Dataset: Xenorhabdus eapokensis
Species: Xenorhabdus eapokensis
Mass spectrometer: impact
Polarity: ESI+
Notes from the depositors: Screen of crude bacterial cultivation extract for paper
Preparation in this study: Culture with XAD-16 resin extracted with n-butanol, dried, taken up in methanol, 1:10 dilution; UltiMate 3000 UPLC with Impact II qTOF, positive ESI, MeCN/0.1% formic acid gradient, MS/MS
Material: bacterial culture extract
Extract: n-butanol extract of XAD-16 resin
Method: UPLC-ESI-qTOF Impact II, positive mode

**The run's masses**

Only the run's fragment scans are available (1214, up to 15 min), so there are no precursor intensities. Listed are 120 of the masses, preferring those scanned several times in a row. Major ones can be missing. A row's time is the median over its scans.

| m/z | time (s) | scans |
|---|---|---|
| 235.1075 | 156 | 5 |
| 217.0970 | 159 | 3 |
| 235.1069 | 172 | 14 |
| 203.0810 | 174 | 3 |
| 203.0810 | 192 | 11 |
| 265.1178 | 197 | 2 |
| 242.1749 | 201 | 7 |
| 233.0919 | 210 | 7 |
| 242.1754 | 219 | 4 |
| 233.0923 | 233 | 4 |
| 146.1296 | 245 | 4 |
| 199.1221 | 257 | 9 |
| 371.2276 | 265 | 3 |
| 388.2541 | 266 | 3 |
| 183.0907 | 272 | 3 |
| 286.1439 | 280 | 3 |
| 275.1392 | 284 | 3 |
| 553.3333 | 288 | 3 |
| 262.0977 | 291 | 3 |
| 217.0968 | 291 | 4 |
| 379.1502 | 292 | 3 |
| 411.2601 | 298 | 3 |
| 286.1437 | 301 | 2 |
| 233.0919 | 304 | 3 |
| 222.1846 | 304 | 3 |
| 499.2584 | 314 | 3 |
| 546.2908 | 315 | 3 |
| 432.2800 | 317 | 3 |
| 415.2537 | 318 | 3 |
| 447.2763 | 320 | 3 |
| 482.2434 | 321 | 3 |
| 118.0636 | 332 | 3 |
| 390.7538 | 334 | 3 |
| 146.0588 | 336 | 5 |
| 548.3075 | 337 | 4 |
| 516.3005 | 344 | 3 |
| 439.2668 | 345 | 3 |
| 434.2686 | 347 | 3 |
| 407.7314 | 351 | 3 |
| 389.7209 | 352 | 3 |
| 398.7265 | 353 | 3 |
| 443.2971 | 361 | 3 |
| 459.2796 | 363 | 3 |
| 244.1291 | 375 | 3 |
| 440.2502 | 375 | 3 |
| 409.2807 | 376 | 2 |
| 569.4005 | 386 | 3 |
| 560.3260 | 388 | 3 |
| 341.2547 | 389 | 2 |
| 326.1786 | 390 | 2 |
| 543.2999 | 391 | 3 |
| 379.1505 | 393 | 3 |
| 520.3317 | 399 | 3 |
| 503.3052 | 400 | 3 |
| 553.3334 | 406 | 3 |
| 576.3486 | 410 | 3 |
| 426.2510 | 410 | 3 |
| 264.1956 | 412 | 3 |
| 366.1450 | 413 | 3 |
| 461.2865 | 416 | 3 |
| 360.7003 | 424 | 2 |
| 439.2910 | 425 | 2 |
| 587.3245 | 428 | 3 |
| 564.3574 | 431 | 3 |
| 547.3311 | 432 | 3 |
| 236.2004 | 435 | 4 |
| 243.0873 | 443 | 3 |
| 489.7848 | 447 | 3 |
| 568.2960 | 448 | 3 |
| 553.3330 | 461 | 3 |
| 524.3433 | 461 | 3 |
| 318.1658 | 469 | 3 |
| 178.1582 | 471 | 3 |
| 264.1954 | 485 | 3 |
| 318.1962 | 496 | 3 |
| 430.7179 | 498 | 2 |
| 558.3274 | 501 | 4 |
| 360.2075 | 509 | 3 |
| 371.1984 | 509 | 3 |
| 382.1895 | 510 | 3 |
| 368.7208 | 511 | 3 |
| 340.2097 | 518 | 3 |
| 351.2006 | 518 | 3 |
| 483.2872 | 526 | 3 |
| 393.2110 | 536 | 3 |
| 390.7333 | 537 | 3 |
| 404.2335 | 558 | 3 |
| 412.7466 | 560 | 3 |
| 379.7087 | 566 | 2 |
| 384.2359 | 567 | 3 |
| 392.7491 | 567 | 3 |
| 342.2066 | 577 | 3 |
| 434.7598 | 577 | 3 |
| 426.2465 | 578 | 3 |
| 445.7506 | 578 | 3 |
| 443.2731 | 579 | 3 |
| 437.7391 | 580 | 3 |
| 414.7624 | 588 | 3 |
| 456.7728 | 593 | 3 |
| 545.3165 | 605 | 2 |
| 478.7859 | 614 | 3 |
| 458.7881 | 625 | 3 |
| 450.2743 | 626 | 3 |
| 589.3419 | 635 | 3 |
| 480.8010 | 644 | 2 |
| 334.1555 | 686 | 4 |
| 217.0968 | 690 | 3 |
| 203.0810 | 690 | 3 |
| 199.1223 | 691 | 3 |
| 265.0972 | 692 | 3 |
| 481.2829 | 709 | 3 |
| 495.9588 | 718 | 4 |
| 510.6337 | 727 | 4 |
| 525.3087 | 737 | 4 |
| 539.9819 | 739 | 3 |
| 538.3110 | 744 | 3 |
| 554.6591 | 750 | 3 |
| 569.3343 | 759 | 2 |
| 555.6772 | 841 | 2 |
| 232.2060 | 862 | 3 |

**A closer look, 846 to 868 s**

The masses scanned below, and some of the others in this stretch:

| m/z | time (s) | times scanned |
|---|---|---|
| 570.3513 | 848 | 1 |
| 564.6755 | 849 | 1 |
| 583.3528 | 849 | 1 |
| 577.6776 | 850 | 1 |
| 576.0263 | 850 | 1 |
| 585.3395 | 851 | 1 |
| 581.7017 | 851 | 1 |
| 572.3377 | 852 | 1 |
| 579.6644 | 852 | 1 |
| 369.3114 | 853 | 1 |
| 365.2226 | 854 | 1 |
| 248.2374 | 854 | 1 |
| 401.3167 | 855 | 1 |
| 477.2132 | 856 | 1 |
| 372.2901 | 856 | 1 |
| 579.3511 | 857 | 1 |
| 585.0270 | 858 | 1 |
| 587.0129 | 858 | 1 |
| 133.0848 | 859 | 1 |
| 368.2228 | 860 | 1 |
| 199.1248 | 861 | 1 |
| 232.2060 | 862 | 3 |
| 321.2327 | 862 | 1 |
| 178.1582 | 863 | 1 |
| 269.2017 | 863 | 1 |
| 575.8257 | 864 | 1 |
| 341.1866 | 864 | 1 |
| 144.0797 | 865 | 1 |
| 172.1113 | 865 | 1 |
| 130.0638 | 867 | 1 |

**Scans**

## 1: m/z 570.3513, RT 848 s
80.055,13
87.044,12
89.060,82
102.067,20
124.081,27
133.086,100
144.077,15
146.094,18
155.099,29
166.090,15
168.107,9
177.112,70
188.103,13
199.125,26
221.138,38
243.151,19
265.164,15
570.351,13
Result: Small ions: 89.060 C4H9O2+, 87.044 C4H7O2+. Often a marker: 89.060 (polyethylene glycol unit); isomers are possible. Tentative formulas, best first: C30H53NO7P+, score 0.20.

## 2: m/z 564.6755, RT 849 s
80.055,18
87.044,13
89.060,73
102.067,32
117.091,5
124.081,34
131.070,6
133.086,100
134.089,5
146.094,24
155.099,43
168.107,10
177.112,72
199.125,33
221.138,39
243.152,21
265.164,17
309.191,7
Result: Small ions: 89.060 C4H9O2+, 87.044 C4H7O2+. Often a marker: 89.060 (polyethylene glycol unit); isomers are possible.

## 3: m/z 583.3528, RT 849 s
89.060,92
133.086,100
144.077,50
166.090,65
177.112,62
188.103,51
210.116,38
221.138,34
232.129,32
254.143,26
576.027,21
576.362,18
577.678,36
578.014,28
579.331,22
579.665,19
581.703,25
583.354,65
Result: Small ions: 89.060 C4H9O2+. Often a marker: 89.060 (polyethylene glycol unit); isomers are possible.

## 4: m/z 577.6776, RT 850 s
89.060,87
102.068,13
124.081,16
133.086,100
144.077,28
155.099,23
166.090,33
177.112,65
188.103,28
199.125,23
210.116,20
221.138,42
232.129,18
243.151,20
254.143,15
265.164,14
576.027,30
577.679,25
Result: Small ions: 89.060 C4H9O2+. Often a marker: 89.060 (polyethylene glycol unit); isomers are possible.

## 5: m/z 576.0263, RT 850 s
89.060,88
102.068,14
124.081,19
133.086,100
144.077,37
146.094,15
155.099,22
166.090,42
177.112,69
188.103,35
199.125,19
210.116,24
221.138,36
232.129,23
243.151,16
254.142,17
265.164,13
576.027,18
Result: Small ions: 89.060 C4H9O2+. Often a marker: 89.060 (polyethylene glycol unit); isomers are possible.

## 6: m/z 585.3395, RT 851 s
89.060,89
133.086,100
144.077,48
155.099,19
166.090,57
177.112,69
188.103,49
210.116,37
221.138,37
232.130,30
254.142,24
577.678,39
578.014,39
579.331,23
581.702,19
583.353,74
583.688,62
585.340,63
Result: Small ions: 89.060 C4H9O2+. Often a marker: 89.060 (polyethylene glycol unit); isomers are possible.

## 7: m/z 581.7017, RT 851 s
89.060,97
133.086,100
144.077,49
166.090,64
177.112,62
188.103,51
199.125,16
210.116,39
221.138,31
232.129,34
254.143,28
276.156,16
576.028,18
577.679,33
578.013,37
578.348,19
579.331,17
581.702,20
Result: Small ions: 89.060 C4H9O2+. Often a marker: 89.060 (polyethylene glycol unit); isomers are possible.

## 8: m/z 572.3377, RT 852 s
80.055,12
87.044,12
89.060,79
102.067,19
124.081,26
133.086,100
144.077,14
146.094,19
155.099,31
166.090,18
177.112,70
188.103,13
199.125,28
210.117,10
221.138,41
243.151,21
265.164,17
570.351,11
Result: [M+H]+ of C24H49N3O12; best candidate, uncertain: [N-]=[N+]=NCCOCCOCCOCCOCCOCCOCCOCCOCCOCCOCCOCCO.
Ranked candidates for C24H49N3O12 [M+H]+:
  0.69 [N-]=[N+]=NCCOCCOCCOCCOCCOCCOCCOCCOCCOCCOCCOCCO
  0.31 none of these
Peak formulas, by exact mass:
  m/z 87.044 C4H7O2+
  m/z 89.060 C4H9O2+
  m/z 188.103 C7H14N3O3+
  m/z 221.138 C10H21O5+
  m/z 243.151 C15H19N2O+
  m/z 265.164 C12H25O6+

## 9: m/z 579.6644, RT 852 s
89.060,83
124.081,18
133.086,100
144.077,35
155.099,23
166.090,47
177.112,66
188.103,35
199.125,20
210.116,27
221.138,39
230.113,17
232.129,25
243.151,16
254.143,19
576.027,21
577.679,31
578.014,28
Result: Small ions: 89.060 C4H9O2+. Often a marker: 89.060 (polyethylene glycol unit); isomers are possible.

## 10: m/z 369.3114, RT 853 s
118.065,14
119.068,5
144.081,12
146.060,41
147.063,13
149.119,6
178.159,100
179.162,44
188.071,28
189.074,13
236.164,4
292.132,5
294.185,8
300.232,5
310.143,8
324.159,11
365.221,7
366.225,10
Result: Small ions: 118.065 C8H8N+.

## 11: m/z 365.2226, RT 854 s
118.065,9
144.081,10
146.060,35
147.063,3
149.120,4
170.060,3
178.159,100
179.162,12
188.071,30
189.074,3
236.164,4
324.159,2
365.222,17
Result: Composition C23H29N2O2+; not identified further.
Peak formulas, by exact mass:
  m/z 118.065 C8H8N+
  m/z 146.060 C9H8NO+
  m/z 178.159 C12H20N+
  m/z 188.071 C11H10NO2+
  m/z 236.164 C14H22NO2+
  m/z 365.222 precursor

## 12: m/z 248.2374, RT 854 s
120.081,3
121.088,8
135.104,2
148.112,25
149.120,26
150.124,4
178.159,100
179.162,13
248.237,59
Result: Composition C17H30N+; not identified further.
Peak formulas, by exact mass:
  m/z 148.112 C10H14N+
  m/z 178.159 C12H20N+
  m/z 248.237 precursor

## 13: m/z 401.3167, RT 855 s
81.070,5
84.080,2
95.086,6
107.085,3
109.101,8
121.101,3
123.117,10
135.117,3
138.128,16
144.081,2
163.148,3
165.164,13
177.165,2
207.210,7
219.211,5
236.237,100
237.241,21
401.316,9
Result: Tentative composition C25H41N2O2+.
Peak formulas, by exact mass:
  m/z 81.070 C6H9+
  m/z 95.086 C7H11+
  m/z 109.101 C8H13+
  m/z 123.117 C9H15+
  m/z 138.128 C9H16N+
  m/z 165.164 C12H21+
  m/z 207.210 C15H27+
  m/z 219.211 C16H27+
  m/z 236.237 C16H30N+
  m/z 401.316 precursor

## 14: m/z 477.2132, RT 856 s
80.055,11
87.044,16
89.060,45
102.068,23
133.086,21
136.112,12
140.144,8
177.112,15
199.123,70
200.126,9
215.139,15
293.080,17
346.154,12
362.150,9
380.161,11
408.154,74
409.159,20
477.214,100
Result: Small ions: 140.144 C9H18N+, 89.060 C4H9O2+, 87.044 C4H7O2+. Often a marker: 89.060 (polyethylene glycol unit); isomers are possible.

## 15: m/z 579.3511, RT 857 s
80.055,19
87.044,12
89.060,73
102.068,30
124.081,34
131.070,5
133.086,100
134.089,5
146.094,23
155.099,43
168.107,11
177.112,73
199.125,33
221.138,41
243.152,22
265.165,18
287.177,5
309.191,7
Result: Small ions: 89.060 C4H9O2+, 87.044 C4H7O2+. Often a marker: 89.060 (polyethylene glycol unit); isomers are possible.

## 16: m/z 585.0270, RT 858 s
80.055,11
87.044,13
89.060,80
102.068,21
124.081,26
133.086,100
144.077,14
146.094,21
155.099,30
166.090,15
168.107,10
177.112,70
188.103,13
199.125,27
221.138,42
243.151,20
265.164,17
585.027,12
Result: Small ions: 89.060 C4H9O2+, 87.044 C4H7O2+. Often a marker: 89.060 (polyethylene glycol unit); isomers are possible.

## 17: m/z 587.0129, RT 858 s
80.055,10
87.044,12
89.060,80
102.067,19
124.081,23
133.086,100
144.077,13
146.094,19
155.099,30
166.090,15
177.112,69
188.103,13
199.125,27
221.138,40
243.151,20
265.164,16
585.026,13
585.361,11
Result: Small ions: 89.060 C4H9O2+, 87.044 C4H7O2+. Often a marker: 89.060 (polyethylene glycol unit); isomers are possible.

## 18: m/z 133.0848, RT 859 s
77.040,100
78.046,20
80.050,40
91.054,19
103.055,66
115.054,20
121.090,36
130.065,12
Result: Unassigned.

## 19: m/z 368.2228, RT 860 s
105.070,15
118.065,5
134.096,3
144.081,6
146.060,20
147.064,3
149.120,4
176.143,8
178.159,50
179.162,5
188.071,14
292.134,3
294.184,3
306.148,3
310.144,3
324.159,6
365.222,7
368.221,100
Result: Small ions: 118.065 C8H8N+. Tentative formulas, best first: C23H30NO3+, score 0.17.

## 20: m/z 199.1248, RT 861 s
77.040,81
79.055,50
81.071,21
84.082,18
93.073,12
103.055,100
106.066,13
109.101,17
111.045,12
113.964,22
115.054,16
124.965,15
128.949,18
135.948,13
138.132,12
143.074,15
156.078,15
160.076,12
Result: Small ions: 115.054 C9H7+, 109.101 C8H13+, 103.055 C8H7+, 81.071 C6H9+, 79.055 C6H7+.

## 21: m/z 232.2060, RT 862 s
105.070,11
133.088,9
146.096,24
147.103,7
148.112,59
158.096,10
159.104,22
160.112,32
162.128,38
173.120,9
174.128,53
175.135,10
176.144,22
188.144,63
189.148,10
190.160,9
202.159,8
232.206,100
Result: Composition C16H26N+; not identified further.
Peak formulas, by exact mass:
  m/z 105.070 C8H9+
  m/z 146.096 C10H12N+
  m/z 148.112 C10H14N+
  m/z 160.112 C11H14N+
  m/z 162.128 C11H16N+
  m/z 174.128 C12H16N+
  m/z 176.144 C12H18N+
  m/z 188.144 C13H18N+
  m/z 190.160 C13H20N+
  m/z 202.159 C14H20N+
  m/z 232.206 precursor

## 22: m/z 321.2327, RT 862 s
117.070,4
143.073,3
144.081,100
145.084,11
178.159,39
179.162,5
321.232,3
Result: Tentative composition C22H29N2+.
Peak formulas, by exact mass:
  m/z 117.070 C9H9+
  m/z 178.159 C12H20N+
  m/z 321.232 precursor

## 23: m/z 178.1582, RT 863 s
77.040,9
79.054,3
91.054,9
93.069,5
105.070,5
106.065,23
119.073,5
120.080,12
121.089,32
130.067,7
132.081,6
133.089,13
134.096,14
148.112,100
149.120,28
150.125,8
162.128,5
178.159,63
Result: C12H20N+; most likely C12H19N as [M+H]+. No structure assigned. Class: Pyridines and derivatives.
Peak formulas, by exact mass:
  m/z 77.040 C6H5+
  m/z 91.054 C7H7+
  m/z 93.069 C7H9+
  m/z 105.070 C8H9+
  m/z 106.065 C7H8N+
  m/z 120.080 C8H10N+
  m/z 148.112 C10H14N+
  m/z 162.128 C11H16N+
  m/z 178.159 precursor

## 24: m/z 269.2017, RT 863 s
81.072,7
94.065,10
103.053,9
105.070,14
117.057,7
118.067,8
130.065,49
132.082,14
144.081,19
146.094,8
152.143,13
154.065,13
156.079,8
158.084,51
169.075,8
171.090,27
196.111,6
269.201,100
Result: Small ions: 132.082 C9H10N+, 130.065 C9H8N+, 94.065 C6H8N+. Often a marker: 130.065 (indole methylene); isomers are possible. Tentative formulas, best first: C18H25N2+, score 0.36.

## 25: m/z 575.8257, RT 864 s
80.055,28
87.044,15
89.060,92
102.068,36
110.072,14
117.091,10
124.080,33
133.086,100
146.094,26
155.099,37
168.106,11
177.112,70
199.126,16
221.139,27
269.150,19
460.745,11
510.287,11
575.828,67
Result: Small ions: 89.060 C4H9O2+, 87.044 C4H7O2+. Often a marker: 89.060 (polyethylene glycol unit); isomers are possible.

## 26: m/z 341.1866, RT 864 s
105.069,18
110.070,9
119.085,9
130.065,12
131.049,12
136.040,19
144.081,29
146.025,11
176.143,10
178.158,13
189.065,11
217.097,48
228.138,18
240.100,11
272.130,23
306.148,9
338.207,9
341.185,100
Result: Precursor loses H2O + NH3 to 306.148. Tentative formulas, best first: C20H25N2O3+, score 0.50. The first would be C20H24N2O3 as [M+H]+. If C20H25N2O3+: peaks explained: 306.148 C20H20NO2+, 240.100 C15H14NO2+, 228.138 C15H18NO+, 217.097 C12H13N2O2+, 189.065 C10H9N2O2+, 178.158 C12H20N+, 176.143 C12H18N+, 136.040 C7H6NO2+, 131.049 C9H7O+, 130.065 C9H8N+, 119.085 C9H11+, 105.069 C8H9+.

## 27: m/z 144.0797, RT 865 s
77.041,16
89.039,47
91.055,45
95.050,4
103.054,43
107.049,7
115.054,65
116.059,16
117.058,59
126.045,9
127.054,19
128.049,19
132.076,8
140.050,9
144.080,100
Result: Composition C10H10N+; not identified further. Class: Indoles and derivatives.
Peak formulas, by exact mass:
  m/z 89.039 C7H5+
  m/z 91.055 C7H7+
  m/z 103.054 C8H7+
  m/z 115.054 C9H7+
  m/z 127.054 C10H7+
  m/z 128.049 C9H6N+

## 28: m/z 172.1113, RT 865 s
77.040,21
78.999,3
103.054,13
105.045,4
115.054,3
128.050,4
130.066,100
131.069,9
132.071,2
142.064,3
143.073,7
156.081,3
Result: Composition C12H14N+; not identified further.
Peak formulas, by exact mass:
  m/z 77.040 C6H5+
  m/z 103.054 C8H7+
  m/z 128.050 C9H6N+
  m/z 130.066 C9H8N+

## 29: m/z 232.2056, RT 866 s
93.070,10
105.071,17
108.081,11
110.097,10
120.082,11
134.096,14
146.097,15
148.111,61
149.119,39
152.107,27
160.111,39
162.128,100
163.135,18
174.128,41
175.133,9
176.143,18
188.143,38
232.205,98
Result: Tentative composition C16H26N+.
Peak formulas, by exact mass:
  m/z 93.070 C7H9+
  m/z 105.071 C8H9+
  m/z 108.081 C7H10N+
  m/z 110.097 C7H12N+
  m/z 120.082 C8H10N+
  m/z 146.097 C10H12N+
  m/z 148.111 C10H14N+
  m/z 160.111 C11H14N+
  m/z 162.128 C11H16N+
  m/z 174.128 C12H16N+
  m/z 176.143 C12H18N+
  m/z 188.143 C13H18N+
  m/z 232.205 precursor

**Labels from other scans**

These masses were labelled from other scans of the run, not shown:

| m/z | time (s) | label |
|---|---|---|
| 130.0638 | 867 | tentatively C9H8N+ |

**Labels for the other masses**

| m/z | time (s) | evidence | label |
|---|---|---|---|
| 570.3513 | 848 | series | probably a PEG-type polymer or detergent, one of a series with steps of C2H4O |
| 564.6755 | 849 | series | probably a PEG-type polymer or detergent, one of a series with steps of C2H4O |
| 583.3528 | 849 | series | probably a PEG-type polymer or detergent, one of a series with steps of C2H4O |
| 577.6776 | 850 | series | probably a PEG-type polymer or detergent, one of a series with steps of C2H4O |
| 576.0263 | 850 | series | probably a PEG-type polymer or detergent, one of a series with steps of C2H4O |
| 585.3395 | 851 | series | probably a PEG-type polymer or detergent, one of a series with steps of C2H4O |
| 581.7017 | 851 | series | probably a PEG-type polymer or detergent, one of a series with steps of C2H4O |
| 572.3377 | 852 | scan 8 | tentatively [N-]=[N+]=NCCOCCOCCOCCOCCOCCOCCOCCOCCOCCOCCOCCO, C24H49N3O12 [M+H]+, usually a lab contaminant |
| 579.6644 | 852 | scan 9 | unlabelled |
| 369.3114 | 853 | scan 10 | unlabelled |
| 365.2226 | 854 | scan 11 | C23H29N2O2+ |
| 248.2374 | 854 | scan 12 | C17H30N+ |
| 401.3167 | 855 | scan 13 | tentatively C25H41N2O2+ |
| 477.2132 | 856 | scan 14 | unlabelled |
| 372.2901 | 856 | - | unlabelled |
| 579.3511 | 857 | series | probably a PEG-type polymer or detergent, one of a series with steps of C2H4O |
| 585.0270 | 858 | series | probably a PEG-type polymer or detergent, one of a series with steps of C2H4O |
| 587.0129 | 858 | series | probably a PEG-type polymer or detergent, one of a series with steps of C2H4O |
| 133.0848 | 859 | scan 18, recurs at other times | unlabelled (perhaps background, or a peak's tail) |
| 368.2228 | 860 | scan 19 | unlabelled |
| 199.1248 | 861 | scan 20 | unlabelled |
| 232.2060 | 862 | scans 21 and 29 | C16H26N+ |
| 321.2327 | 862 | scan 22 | tentatively C22H29N2+ |
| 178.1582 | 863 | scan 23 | probably C12H19N [M+H]+ |
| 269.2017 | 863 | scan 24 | unlabelled |
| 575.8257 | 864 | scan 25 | unlabelled |
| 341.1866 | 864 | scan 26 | unlabelled |
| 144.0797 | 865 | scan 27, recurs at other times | C10H10N+ (perhaps background, or a peak's tail) |
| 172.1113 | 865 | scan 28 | C12H14N+ |